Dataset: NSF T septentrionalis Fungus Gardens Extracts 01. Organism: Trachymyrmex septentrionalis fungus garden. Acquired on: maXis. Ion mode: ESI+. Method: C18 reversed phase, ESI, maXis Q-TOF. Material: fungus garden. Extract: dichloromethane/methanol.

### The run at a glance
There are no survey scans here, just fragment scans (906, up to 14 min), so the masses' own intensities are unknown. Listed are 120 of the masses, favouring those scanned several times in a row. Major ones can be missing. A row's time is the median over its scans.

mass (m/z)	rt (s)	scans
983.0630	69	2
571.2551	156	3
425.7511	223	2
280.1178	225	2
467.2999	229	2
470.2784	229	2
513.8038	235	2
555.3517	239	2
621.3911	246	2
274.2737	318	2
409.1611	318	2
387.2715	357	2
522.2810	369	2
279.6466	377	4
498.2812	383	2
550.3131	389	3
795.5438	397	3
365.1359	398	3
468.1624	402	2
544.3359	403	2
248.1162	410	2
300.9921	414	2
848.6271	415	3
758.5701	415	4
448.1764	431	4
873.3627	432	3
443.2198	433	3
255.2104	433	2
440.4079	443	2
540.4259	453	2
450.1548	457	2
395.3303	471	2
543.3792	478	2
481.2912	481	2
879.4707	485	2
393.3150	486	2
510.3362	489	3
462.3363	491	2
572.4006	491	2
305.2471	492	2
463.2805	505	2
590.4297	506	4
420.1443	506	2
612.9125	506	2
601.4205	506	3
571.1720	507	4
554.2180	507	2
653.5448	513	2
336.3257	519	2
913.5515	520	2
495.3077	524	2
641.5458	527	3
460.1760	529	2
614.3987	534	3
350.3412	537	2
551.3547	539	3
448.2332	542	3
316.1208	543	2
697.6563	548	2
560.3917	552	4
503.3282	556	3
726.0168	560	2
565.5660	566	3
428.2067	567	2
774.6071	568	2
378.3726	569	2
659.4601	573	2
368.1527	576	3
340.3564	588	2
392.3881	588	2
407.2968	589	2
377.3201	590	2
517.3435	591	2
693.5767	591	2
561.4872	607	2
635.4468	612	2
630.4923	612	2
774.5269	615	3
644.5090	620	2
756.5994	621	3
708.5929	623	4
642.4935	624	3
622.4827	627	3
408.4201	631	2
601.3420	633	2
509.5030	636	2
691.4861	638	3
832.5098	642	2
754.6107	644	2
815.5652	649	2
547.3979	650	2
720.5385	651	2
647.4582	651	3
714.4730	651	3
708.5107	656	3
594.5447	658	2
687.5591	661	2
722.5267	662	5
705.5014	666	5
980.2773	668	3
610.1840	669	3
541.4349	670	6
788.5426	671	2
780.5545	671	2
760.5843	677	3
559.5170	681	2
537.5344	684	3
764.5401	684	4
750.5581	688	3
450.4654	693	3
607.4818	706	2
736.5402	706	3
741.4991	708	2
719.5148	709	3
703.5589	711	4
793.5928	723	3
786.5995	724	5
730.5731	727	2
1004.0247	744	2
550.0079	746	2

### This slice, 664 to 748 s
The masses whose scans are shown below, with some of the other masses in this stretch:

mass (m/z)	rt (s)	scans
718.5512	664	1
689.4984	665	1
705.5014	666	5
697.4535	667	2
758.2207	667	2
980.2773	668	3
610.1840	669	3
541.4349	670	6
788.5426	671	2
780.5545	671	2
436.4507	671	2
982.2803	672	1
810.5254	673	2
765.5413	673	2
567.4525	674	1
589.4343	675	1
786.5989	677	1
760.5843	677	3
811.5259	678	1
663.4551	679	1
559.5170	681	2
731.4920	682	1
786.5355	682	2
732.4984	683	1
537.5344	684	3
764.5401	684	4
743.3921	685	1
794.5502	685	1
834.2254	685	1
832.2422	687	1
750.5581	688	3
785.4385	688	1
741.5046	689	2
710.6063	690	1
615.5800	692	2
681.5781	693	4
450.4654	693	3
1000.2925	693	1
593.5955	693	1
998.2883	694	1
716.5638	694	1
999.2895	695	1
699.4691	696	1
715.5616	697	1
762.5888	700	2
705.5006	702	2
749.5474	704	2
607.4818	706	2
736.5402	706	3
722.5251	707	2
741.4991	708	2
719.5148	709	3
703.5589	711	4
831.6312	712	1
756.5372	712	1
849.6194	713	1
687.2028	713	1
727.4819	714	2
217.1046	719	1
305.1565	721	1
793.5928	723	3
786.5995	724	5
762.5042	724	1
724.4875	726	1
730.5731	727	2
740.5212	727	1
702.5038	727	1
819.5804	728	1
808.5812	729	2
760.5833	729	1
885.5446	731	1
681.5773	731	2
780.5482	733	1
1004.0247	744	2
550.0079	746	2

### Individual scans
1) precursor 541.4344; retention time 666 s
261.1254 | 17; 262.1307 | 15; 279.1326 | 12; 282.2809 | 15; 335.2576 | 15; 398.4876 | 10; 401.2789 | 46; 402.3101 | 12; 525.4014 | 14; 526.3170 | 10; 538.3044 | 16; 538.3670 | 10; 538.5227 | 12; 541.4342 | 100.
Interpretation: Ion formula probably C30H63NaO4P+.

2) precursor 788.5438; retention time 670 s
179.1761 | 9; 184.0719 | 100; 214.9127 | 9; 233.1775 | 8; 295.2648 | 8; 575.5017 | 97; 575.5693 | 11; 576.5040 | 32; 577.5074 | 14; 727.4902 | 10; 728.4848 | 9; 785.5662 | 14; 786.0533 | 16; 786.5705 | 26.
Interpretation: Ion formula C42H79NO10P+; adduct and structure open.
Peaks:
  575.5017 C37H67O4+
  727.4902 C40H72O9P+ loss of C2H7NO
  728.4848 C39H71NO9P+ loss of C3H8O

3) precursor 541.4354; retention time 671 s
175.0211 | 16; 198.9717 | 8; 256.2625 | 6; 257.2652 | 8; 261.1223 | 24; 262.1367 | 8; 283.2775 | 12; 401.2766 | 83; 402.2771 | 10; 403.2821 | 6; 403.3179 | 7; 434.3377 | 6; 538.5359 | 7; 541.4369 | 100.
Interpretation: Ion formula probably C30H63NaO4P+.

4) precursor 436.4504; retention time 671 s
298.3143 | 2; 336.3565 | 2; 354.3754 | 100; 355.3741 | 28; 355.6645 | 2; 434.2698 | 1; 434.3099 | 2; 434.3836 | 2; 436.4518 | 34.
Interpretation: Ion formula C29H58NO+; adduct and structure open. A better scan would help confirm this.

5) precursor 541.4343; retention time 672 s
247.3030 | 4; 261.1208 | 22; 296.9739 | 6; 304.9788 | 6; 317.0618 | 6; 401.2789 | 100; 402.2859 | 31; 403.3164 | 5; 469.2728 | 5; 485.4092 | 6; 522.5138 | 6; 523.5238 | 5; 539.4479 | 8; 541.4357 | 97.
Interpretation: Ion formula probably C30H63NaO4P+. A better scan would help confirm this.
Peaks:
  401.2789 C20H43NaO4P+
  541.4357 C30H63NaO4P+ (precursor)

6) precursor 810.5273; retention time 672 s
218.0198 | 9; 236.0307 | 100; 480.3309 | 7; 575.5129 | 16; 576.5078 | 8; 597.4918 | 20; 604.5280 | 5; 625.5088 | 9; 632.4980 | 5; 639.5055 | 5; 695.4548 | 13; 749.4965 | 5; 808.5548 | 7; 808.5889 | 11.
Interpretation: Likely formula C42H78NO10P ([M+Na]+, ion C42H78NNaO10P+). A better scan would help confirm this.
Structure candidates for C42H78NO10P [M+Na]+, most likely first:
  CCCCCC=CCC=CCCCCCCCC(=O)OC(COC(=O)CCCCCCCCCCCCCCC)COP(=O)(O)OCCNC(C)C(=O)O 38%
  not listed 62%
Peaks:
  575.5129 C39H68NaO+

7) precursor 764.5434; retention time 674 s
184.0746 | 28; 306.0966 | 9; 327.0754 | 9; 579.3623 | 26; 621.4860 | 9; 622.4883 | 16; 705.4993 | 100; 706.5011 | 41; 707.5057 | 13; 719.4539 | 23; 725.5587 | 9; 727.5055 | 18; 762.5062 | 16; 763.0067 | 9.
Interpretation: Ion formula probably C40H79NO10P+.

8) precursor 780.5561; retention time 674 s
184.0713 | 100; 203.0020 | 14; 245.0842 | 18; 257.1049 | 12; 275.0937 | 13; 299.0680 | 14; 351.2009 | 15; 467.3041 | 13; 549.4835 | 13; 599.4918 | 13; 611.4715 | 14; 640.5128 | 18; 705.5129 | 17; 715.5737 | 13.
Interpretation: Ion formula C44H79NO8P+; adduct and structure open. A better scan would help confirm this.

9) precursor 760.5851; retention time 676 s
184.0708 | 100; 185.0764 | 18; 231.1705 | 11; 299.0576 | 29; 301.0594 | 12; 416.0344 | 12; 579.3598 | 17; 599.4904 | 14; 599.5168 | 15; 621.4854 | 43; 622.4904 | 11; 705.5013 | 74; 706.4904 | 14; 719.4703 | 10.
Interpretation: Ion formula C42H83NO8P+; adduct and structure open.

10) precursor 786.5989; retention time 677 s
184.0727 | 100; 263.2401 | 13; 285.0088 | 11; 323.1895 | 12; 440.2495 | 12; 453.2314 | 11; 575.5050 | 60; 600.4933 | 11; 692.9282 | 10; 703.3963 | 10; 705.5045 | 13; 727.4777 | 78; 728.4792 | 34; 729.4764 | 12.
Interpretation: PC 36:2, C44H84NO8P, [M+H]+; phosphatidylcholine by its class-specific fragments.
Peaks:
  184.0727 C5H15NO4P+
  575.5050 C37H67O4+

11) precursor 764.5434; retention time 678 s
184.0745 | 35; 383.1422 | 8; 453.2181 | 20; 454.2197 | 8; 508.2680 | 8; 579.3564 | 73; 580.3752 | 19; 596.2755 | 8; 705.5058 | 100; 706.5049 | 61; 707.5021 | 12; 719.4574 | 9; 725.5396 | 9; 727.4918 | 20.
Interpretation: Ion formula probably C40H79NO10P+.

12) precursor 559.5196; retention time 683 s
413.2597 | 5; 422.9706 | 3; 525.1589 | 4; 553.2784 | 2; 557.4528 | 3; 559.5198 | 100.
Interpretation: Ion formula probably C34H68N2NaO2+. Another ion of the same compound would help confirm this.

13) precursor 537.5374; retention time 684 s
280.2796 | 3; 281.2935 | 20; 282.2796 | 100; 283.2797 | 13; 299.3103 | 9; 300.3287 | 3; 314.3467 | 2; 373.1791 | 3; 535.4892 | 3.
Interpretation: Tentatively N-[2-(hexadecanoylamino)ethyl]hexadecanamide, CCCCCCCCCCCCCCCC(=O)NCCNC(=O)CCCCCCCCCCCCCCC or a related isomer (C34H68N2O2, [M+H]+). A better scan would help confirm this.
Peaks:
  282.2796 C18H36NO+

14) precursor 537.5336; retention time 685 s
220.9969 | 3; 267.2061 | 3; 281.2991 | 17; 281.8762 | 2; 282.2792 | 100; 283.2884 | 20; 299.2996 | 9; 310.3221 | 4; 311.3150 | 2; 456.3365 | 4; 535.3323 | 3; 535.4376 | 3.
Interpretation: Tentatively N-[2-(hexadecanoylamino)ethyl]hexadecanamide, CCCCCCCCCCCCCCCC(=O)NCCNC(=O)CCCCCCCCCCCCCCC or a related isomer (C34H68N2O2, [M+H]+). A better scan would help confirm this.
Peaks:
  282.2792 C18H36NO+

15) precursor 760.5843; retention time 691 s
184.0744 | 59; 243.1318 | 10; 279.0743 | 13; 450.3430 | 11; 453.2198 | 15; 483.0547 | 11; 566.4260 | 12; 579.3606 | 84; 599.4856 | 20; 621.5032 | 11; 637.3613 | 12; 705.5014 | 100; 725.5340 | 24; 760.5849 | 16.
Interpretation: Fragments are those of a phosphatidylcholine. Mass fits PC 34:1, C42H82NO8P, as [M+H]+. Only the total of carbons and double bonds is known.

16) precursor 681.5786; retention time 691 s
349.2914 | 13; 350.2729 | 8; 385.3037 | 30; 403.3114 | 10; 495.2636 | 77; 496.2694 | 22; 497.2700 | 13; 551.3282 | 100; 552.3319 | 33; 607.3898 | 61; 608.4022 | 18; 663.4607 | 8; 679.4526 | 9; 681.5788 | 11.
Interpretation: Ion formula probably C40H77N2O6+. A better scan would help confirm this. Much of the strong signal is not assigned to this ion.

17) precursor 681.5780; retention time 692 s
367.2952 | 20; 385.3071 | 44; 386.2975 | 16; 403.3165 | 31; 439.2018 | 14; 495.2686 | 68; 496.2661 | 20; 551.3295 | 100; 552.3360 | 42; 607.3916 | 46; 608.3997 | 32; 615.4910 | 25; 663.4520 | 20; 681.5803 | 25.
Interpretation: Ion formula probably C40H77N2O6+. A better scan would help confirm this. Much of the strong signal is not assigned to this ion.

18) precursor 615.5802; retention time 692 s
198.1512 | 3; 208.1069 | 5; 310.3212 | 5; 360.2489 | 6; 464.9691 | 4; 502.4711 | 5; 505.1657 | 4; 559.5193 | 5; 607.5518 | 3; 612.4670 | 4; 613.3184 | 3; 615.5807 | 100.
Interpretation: Ion formula probably C38H76N2NaO2+. Another ion of the same compound would help confirm this.

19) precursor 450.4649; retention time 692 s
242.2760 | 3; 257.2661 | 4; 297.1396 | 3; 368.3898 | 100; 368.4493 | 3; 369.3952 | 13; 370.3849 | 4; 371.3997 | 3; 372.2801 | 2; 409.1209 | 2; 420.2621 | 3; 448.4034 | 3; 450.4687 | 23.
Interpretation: Likely formula C30H59NO ([M+H]+, ion C30H60NO+).
Peaks:
  368.3898 C24H50NO+ loss of C6H10
  450.4687 C30H60NO+ (precursor)

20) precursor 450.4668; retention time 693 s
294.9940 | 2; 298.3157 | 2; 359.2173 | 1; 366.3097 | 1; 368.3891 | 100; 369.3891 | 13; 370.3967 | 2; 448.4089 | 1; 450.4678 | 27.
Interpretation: Likely formula C30H59NO ([M+H]+, ion C30H60NO+).
Structure candidates for C30H59NO [M+H]+, most likely first:
  CCCCCCCCCCCCCCCCCCCCCCCC(=O)NC1CCCCC1 (in silico) 10%
  not listed 90%
Peaks:
  368.3891 C24H50NO+ loss of C6H10
  450.4678 C30H60NO+ (precursor)

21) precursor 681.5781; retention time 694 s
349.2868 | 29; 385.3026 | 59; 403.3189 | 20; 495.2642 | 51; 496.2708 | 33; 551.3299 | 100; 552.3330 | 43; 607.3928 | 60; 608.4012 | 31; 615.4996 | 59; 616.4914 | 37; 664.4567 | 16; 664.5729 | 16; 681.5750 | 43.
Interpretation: Ion formula probably C40H77N2O6+. A better scan would help confirm this. Much of the strong signal is not assigned to this ion.

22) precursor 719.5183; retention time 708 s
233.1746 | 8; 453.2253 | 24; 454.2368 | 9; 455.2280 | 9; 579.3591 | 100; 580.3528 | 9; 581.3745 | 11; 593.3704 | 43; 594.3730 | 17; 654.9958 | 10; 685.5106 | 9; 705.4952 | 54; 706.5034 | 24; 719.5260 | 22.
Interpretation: Ion formula probably C39H76O9P+. A better scan would help confirm this. Much of the strong signal is not assigned to this ion.

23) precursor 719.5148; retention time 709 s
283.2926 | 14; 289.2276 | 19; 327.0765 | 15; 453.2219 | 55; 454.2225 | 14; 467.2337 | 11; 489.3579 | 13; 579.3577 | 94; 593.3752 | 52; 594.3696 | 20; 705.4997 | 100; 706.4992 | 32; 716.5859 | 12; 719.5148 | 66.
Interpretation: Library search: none. Formula candidates: C48H67N2O3+ 0.16.

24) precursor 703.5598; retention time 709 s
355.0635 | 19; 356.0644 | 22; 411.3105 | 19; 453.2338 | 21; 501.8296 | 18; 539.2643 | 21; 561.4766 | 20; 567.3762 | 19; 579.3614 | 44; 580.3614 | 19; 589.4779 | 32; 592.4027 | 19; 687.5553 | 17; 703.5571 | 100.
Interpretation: Ion formula probably C40H76N2NaO6+. Another ion of the same compound would help confirm this.

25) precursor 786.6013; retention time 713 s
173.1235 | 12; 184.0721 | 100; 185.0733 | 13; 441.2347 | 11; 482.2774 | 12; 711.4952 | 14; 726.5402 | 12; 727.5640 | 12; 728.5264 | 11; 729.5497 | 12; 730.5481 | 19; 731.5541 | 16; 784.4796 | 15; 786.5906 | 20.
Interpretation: phosphatidylcholine; PC 36:2; C44H84NO8P; [M+H]+. Only the total of carbons and double bonds is known.
Peaks:
  726.5402 C41H77NO7P+ loss of C3H8O
  727.5640 C42H80O7P+ loss of C2H5NO
  786.5906 C44H85NO8P+ (precursor)

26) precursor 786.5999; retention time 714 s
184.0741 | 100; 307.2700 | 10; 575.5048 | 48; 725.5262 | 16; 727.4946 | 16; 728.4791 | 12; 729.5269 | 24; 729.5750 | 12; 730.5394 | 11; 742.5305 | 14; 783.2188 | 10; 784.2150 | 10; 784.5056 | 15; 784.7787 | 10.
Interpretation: phosphatidylcholine; PC 36:2; C44H84NO8P; [M+H]+.
Peaks:
  184.0741 C5H15NO4P+
  575.5048 C37H67O4+
  729.5269 C40H76NO8P+•
  729.5750 C42H82O7P+ loss of C2H3NO
  730.5394 C40H77NO8P+ loss of C4H8

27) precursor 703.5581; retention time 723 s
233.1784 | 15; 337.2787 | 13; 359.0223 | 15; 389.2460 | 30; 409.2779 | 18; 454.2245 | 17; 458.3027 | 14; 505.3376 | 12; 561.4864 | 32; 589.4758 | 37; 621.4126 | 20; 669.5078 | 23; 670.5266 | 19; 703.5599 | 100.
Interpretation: Ion formula probably C40H76N2NaO6+. Another ion of the same compound would help confirm this.

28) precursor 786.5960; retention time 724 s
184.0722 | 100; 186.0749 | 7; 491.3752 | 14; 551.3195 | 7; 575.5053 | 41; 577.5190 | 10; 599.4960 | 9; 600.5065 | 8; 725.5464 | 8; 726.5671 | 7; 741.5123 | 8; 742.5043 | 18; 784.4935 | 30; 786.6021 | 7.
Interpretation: Lipid: PC 36:2 (C44H84NO8P, [M+H]+). Sum composition; the individual chains are not resolved.
Peaks:
  184.0722 C5H15NO4P+
  575.5053 C37H67O4+
  577.5190 C37H69O4+
  725.5464 C42H78O7P+ loss of C2H7NO
  786.6021 C44H85NO8P+ (precursor)

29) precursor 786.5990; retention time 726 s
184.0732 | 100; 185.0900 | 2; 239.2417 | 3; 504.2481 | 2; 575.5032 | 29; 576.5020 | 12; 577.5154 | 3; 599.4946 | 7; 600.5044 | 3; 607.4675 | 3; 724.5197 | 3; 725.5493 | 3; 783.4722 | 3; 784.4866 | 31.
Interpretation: PC 36:2, C44H84NO8P, [M+H]+; phosphatidylcholine by its class-specific fragments. Sum composition; the individual chains are not resolved.
Peaks:
  184.0732 C5H15NO4P+
  575.5032 C37H67O4+

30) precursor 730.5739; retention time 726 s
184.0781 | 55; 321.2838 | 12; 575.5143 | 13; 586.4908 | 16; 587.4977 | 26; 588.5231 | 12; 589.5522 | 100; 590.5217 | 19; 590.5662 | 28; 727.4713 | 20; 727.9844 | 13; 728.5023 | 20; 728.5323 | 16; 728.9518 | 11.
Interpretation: Ion formula C41H81NO7P+; adduct and structure open.

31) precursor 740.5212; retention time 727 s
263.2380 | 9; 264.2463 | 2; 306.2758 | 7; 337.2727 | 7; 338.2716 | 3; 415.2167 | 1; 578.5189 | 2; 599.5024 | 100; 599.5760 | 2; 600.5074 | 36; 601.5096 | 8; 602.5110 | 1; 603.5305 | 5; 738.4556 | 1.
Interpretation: Fragments are those of a phosphatidylethanolamine. Mass fits PE 36:4, C41H74NO8P, as [M+H]+.
Peaks:
  263.2380 C18H31O+
  337.2727 C21H37O3+
  599.5024 C39H67O4+

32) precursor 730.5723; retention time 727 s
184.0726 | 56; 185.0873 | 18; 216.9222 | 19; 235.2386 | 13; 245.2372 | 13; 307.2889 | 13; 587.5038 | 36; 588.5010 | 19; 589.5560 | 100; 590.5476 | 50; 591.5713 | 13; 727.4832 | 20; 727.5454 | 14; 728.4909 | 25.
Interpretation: Ion formula probably C41H81NO7P+.
Peaks:
  184.0726 C5H15NO4P+
  587.5038 C38H67O4+
  589.5560 C39H73O3+
  590.5476 C38H72NO3+
  591.5713 C39H75O3+

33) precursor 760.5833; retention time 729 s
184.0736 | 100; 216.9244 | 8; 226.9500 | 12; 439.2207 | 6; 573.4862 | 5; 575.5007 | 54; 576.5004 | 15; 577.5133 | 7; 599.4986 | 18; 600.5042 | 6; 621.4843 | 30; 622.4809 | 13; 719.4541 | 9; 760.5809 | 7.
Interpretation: Lipid: PC 34:1 (C42H82NO8P, [M+H]+).
Peaks:
  184.0736 C5H15NO4P+
  575.5007 C37H67O4+
  576.5004 C36H66NO4+
  621.4843 C34H70O7P+
  622.4809 C33H69NO7P+
  760.5809 C42H83NO8P+ (precursor)

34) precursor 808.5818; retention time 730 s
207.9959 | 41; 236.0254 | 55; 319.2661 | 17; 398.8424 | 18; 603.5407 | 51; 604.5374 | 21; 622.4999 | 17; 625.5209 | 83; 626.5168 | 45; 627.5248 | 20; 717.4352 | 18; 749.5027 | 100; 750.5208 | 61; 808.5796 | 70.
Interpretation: Ion formula C44H84NNaO8P+; adduct and structure open.

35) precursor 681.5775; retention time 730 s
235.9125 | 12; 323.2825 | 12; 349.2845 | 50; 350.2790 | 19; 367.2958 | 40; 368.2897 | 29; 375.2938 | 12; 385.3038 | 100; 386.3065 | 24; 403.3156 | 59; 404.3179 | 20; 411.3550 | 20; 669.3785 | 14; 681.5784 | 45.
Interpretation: Ion formula probably C40H77N2O6+. A better scan would help confirm this.

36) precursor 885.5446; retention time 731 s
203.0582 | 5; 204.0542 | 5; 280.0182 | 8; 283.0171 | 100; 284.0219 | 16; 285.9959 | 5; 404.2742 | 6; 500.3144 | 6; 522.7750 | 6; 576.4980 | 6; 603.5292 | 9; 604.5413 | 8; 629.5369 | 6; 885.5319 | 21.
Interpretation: Ion formula C45H83NaO13P+; adduct and structure open. A better scan would help confirm this.

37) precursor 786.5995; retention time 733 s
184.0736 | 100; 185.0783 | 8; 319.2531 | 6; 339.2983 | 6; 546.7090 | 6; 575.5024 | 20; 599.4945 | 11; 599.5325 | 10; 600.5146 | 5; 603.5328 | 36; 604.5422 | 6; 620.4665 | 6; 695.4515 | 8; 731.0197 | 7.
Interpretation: PC 36:2, C44H84NO8P, [M+H]+; phosphatidylcholine by its class-specific fragments. Sum composition; the individual chains are not resolved.
Peaks:
  184.0736 C5H15NO4P+
  575.5024 C37H67O4+
  603.5328 C39H71O4+
  620.4665 C33H67NO7P+

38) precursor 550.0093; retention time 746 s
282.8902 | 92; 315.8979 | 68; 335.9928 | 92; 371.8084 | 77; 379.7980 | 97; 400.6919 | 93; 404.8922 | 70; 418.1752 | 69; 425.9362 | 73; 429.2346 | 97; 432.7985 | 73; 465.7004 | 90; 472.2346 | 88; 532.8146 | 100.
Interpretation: Reads as inorganic or metal-containing ion.

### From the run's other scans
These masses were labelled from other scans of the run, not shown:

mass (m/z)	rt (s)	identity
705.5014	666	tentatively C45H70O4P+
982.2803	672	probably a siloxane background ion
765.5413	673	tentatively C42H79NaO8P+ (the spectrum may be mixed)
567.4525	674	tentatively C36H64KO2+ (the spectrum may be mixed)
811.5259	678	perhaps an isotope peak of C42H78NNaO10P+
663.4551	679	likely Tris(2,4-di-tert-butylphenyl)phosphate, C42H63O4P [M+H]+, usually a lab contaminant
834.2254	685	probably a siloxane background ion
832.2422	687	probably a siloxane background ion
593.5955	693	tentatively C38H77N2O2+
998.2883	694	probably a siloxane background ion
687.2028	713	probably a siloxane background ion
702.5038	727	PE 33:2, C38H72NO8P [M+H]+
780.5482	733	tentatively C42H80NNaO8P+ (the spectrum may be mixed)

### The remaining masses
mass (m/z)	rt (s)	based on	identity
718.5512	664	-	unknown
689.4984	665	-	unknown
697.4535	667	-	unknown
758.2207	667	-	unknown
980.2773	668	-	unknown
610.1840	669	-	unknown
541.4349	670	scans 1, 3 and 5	tentatively C30H63NaO4P+
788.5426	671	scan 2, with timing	probably [M+H]+ of the molecule that gives 810.5254 (C42H78NO10P)
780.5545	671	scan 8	probably C44H79NO8P+
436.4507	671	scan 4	probably C29H58NO+
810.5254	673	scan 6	probably C42H78NO10P [M+Na]+
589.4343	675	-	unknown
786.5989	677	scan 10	PC 36:2, C44H84NO8P [M+H]+
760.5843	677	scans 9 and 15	PC 34:1, C42H82NO8P [M+H]+
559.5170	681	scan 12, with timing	probably [M+Na]+ of the molecule that gives 537.5344 (tentatively N-[2-(hexadecanoylamino)ethyl]hexadecanamide or an isomer), usually a lab contaminant
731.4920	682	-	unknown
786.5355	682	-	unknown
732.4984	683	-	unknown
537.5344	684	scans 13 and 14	tentatively N-[2-(hexadecanoylamino)ethyl]hexadecanamide or an isomer, C34H68N2O2 [M+H]+, usually a lab contaminant
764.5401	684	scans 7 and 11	tentatively C40H79NO10P+
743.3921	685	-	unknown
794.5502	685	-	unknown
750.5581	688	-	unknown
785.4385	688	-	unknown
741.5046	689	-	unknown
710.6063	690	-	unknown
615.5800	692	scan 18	tentatively C38H76N2NaO2+
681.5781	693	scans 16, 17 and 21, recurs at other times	tentatively C40H77N2O6+ (the spectrum may be mixed) (perhaps background, or a peak's tail)
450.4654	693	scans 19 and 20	probably C30H59NO [M+H]+
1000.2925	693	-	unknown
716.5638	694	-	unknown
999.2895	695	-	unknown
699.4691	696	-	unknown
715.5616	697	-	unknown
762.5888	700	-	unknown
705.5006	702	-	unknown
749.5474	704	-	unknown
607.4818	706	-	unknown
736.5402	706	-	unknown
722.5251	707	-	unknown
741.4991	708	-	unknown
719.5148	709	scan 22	tentatively C39H76O9P+ (the spectrum may be mixed)
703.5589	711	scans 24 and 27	tentatively C40H76N2NaO6+
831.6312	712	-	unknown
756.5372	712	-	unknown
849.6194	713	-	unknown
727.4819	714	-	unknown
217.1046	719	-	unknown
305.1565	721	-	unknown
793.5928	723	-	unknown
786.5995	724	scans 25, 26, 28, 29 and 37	PC 36:2, C44H84NO8P [M+H]+
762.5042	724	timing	probably [M+Na]+ of the molecule that gives 740.5212 (PE 36:4)
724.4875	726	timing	probably [M+Na]+ of the molecule that gives 702.5038 (PE 33:2)
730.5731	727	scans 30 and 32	probably C41H81NO7P+
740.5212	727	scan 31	PE 36:4, C41H74NO8P [M+H]+
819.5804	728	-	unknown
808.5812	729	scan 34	probably C44H84NNaO8P+
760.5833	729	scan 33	PC 34:1, C42H82NO8P [M+H]+
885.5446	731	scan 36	probably C45H83NaO13P+
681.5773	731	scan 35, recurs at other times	tentatively C40H77N2O6+ (perhaps background, or a peak's tail)
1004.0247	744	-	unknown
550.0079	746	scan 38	probably an inorganic or metal-containing ion

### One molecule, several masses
- At 673 s, 2 masses probably come from one molecule, C42H78NO10P: 810.5254 [M+Na]+ and 788.5426 [M+H]+.
- At 684 s, 2 masses probably come from one molecule, tentatively N-[2-(hexadecanoylamino)ethyl]hexadecanamide or an isomer (C34H68N2O2), usually a lab contaminant: 537.5344 [M+H]+ and 559.5170 [M+Na]+.
- At 727 s, 2 masses probably come from one molecule, PE 36:4 (C41H74NO8P): 740.5212 [M+H]+ and 762.5042 [M+Na]+.
- At 727 s, 2 masses probably come from one molecule, PE 33:2 (C38H72NO8P): 702.5038 [M+H]+ and 724.4875 [M+Na]+.